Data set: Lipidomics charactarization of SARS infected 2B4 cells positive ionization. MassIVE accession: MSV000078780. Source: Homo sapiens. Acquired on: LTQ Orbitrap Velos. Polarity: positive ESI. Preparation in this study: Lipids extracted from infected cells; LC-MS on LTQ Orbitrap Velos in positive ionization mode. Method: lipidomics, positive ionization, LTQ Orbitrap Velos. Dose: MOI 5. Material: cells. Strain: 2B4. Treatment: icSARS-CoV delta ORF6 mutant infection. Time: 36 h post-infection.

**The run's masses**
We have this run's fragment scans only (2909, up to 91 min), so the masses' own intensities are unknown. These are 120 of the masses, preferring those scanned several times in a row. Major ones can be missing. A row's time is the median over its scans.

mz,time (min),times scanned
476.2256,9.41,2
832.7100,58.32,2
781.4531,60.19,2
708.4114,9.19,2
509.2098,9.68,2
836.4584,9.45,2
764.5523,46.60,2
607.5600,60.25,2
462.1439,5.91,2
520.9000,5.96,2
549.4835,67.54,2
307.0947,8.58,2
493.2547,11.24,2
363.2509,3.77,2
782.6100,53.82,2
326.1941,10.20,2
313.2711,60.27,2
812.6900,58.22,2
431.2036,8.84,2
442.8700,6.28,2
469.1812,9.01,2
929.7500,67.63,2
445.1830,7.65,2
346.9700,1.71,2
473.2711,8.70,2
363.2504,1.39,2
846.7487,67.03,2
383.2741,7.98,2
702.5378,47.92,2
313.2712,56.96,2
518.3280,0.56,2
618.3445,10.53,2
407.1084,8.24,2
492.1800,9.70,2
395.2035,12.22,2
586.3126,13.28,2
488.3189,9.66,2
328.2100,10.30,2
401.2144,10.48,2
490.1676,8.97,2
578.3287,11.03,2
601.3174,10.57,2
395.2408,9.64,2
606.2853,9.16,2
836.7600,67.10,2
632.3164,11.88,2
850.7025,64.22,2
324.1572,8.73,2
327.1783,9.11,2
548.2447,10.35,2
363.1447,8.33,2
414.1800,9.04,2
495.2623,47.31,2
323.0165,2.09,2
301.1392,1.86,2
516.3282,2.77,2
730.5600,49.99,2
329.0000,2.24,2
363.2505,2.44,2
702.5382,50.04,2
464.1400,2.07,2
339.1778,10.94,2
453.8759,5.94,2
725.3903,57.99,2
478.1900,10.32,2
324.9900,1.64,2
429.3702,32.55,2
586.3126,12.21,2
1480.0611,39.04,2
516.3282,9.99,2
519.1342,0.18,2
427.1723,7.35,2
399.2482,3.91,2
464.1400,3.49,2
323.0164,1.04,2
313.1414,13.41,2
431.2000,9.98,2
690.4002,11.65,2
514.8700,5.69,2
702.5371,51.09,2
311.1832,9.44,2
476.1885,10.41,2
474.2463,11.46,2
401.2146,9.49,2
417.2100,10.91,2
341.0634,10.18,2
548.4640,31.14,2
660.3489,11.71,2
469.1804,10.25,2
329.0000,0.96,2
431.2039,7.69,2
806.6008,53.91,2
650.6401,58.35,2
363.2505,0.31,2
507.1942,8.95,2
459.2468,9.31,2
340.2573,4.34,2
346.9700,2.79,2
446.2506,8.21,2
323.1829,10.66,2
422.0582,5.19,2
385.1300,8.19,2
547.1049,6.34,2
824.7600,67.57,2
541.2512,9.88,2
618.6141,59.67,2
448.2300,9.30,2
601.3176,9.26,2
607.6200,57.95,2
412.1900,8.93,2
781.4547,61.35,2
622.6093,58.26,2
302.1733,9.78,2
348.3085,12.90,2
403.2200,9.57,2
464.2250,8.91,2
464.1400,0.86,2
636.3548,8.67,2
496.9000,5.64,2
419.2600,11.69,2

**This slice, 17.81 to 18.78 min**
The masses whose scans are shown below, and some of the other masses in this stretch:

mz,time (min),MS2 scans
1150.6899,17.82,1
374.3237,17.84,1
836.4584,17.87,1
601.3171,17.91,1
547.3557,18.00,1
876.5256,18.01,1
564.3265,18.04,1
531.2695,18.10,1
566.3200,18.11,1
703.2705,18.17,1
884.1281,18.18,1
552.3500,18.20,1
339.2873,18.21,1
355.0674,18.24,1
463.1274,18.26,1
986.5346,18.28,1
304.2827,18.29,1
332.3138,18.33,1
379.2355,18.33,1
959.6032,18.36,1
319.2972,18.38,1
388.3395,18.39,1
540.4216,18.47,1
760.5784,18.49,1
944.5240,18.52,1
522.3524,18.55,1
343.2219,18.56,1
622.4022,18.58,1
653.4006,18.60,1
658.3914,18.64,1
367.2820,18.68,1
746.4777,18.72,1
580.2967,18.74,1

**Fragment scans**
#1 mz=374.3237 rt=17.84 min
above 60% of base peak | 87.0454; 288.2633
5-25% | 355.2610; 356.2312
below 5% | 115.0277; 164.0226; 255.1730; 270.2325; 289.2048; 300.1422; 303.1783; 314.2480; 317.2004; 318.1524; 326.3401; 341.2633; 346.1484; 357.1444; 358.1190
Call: Ion formula probably C21H44NO4+. This scan alone may not settle the call. Confidence 0.76.
Peaks: 87.0454 C4H7O2+

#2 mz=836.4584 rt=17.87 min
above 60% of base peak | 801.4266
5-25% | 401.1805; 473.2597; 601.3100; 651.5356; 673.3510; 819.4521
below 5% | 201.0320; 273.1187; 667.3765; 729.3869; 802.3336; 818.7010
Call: C40H70NO17+; most likely C40H66O17 as [M+NH4]+. No structure assigned. This scan alone may not settle the call. Confidence 0.76.
Structure candidates for C40H66O17 [M+NH4]+, most likely first: O=C(O)CCCCC(=O)OCCCCOC(=O)CCCCC(=O)OCCCCOC(=O)CCCCC(=O)OCCCCOC(=O)CCCCC(=O)OCCCCO (in silico), p=0.15 | other, p=0.85
Peaks: 401.1805 C19H29O9+ | 473.2597 C20H41O12+ | 601.3100 C26H49O15+ | 673.3510 C37H53O11+ | 801.4266 C40H65O16+

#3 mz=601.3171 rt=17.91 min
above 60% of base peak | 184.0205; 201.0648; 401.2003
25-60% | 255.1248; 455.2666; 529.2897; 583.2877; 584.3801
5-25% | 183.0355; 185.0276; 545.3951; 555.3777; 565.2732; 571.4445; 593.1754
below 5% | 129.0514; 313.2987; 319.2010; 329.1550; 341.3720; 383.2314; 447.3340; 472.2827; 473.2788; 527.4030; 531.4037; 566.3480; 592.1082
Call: Ion formula probably C30H49O12+. This scan alone may not settle the call.

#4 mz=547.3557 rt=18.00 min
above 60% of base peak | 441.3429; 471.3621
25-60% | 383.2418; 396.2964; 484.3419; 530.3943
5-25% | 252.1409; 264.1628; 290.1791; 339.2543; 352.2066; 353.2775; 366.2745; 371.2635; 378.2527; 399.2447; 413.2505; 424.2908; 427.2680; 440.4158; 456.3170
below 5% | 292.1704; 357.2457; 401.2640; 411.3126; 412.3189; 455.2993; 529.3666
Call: Candidate ion formulas, none certain: C27H51N2O9+ 0.09.

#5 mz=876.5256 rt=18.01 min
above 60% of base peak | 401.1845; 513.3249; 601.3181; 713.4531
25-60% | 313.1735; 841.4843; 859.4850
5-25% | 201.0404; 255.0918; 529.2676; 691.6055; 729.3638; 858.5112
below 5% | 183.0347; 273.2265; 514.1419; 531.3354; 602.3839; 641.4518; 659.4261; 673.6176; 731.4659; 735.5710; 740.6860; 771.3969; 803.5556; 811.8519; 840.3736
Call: Mass differences fit H2O to 858.5112, H2O + NH3 to 841.4843.

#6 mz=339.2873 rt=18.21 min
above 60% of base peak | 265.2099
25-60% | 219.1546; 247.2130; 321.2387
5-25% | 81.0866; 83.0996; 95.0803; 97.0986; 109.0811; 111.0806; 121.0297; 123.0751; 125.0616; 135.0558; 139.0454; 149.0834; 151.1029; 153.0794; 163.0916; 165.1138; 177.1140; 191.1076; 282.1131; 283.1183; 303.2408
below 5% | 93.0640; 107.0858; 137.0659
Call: Ion formula probably C21H39O3+. This scan alone may not settle the call. Much of the strong signal is not assigned to this ion.

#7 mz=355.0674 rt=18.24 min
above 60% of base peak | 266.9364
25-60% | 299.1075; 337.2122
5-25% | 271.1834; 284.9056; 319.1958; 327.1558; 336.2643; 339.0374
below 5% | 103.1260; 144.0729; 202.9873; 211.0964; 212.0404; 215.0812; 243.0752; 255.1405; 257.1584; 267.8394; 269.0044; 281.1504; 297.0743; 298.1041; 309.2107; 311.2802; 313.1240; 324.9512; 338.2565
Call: Reads as siloxane background ion. This scan alone may not settle the call. Confidence 0.93.

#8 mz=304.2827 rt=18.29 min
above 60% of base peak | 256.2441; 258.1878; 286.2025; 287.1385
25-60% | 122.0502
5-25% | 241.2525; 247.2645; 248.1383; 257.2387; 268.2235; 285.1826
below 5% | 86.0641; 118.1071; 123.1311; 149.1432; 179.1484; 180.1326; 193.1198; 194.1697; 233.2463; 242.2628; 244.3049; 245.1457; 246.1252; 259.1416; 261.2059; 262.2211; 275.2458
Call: Ion formula probably C17H38NO3+. This scan alone may not settle the call. Much of the strong signal is not assigned to this ion.

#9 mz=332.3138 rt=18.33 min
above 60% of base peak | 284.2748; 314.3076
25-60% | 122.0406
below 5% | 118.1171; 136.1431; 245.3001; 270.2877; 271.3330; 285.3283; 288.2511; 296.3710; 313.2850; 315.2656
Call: Ion formula probably C19H42NO3+. This scan alone may not settle the call.

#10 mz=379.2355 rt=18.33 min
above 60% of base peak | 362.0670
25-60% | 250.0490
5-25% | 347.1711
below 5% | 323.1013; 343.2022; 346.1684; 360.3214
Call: Ion formula probably C24H31N2O2+. This scan alone may not settle the call. Much of the strong signal is not assigned to this ion.

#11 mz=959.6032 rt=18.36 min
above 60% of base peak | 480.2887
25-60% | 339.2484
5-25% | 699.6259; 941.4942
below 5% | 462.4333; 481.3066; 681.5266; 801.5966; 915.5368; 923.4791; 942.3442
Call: Tentatively the lipid LPE 18:1 (C23H46NO7P, [2M+H]+). This ion alone may not settle the call. Confidence 0.55.

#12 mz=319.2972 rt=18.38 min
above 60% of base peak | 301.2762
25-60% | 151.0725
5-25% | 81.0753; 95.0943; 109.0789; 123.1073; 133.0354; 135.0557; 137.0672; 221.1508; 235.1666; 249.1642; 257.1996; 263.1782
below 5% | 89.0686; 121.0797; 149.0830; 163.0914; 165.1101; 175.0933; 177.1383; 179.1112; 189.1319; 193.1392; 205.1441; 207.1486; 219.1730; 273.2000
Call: Ion formula probably C22H39O+. This scan alone may not settle the call. Much of the strong signal is not assigned to this ion.

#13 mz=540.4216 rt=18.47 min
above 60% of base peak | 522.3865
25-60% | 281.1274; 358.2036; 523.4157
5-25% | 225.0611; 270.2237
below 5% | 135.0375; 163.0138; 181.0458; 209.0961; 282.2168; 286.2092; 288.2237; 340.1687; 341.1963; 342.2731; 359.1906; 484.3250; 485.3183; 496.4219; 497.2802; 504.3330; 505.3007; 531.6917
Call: The ion is C31H58NO6+. This scan alone may not settle the call. Confidence 0.93.

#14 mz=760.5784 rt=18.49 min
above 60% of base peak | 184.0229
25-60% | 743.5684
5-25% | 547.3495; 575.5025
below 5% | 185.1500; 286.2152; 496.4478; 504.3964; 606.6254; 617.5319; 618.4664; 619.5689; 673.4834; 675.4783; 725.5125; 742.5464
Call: Ion formula probably C42H83NO8P+. This scan alone may not settle the call. Confidence 0.82.
Peaks: 184.0229 C7H6NO5+ | 575.5025 C37H67O4+

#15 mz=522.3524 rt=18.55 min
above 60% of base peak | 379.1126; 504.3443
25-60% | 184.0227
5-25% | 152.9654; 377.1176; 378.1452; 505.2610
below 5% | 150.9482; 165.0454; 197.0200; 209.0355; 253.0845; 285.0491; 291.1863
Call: Ion formula probably C26H53NO7P+.

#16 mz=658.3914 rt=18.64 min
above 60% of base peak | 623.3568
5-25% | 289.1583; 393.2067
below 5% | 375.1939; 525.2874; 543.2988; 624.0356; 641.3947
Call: C37H56NO9+; most likely C37H52O9 as [M+NH4]+. No structure assigned. Confidence 0.86. Likely class: Benzene and substituted derivatives. This scan alone may not settle the call.
Peaks: 289.1583 C21H21O+ | 623.3568 C37H51O8+

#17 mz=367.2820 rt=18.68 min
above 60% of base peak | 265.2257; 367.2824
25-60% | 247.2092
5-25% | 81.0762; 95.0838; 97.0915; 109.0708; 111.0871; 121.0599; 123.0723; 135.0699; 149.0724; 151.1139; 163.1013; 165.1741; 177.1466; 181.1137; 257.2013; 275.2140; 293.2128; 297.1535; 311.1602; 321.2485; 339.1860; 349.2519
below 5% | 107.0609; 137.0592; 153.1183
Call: Ion formula probably C22H39O4+. This scan alone may not settle the call. Much of the strong signal is not assigned to this ion.

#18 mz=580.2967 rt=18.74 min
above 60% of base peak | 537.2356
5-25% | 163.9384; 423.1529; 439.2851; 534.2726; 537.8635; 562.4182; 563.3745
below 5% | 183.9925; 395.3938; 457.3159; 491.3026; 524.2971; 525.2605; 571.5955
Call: The ion is C28H48NNaO8P+. This scan alone may not settle the call. Much of the strong signal is not assigned to this ion.

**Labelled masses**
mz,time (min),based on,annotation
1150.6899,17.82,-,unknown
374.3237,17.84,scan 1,tentatively C21H44NO4+
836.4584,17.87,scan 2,probably C40H66O17 [M+NH4]+
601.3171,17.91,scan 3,tentatively C30H49O12+
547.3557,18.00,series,"probably an ethoxylated polymer, in a series with steps of C2H4O"
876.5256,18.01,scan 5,unknown
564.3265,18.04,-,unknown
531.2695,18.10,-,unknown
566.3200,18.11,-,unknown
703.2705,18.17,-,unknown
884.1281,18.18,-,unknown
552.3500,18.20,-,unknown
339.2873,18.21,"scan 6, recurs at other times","tentatively C21H39O3+ (the spectrum may be mixed) (perhaps background, or a peak's tail)"
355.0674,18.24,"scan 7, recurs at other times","probably a siloxane background ion (perhaps background, or a peak's tail)"
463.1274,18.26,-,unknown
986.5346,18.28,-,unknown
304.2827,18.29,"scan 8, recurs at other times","tentatively C17H38NO3+ (the spectrum may be mixed) (perhaps background, or a peak's tail)"
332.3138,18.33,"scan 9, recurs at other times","tentatively C19H42NO3+ (perhaps background, or a peak's tail)"
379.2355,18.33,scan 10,tentatively C24H31N2O2+ (the spectrum may be mixed)
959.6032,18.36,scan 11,"tentatively LPE 18:1, C23H46NO7P [2M+H]+"
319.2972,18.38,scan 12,tentatively C22H39O+ (the spectrum may be mixed)
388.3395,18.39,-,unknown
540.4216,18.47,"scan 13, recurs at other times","probably C31H58NO6+ (perhaps background, or a peak's tail)"
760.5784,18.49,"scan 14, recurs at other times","tentatively C42H83NO8P+ (perhaps background, or a peak's tail)"
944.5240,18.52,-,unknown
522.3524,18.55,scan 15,tentatively C26H53NO7P+
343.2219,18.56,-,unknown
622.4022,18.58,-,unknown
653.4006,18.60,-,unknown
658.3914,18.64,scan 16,probably C37H52O9 [M+NH4]+
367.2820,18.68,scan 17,tentatively C22H39O4+ (the spectrum may be mixed)
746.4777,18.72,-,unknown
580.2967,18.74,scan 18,probably C28H48NNaO8P+ (the spectrum may be mixed)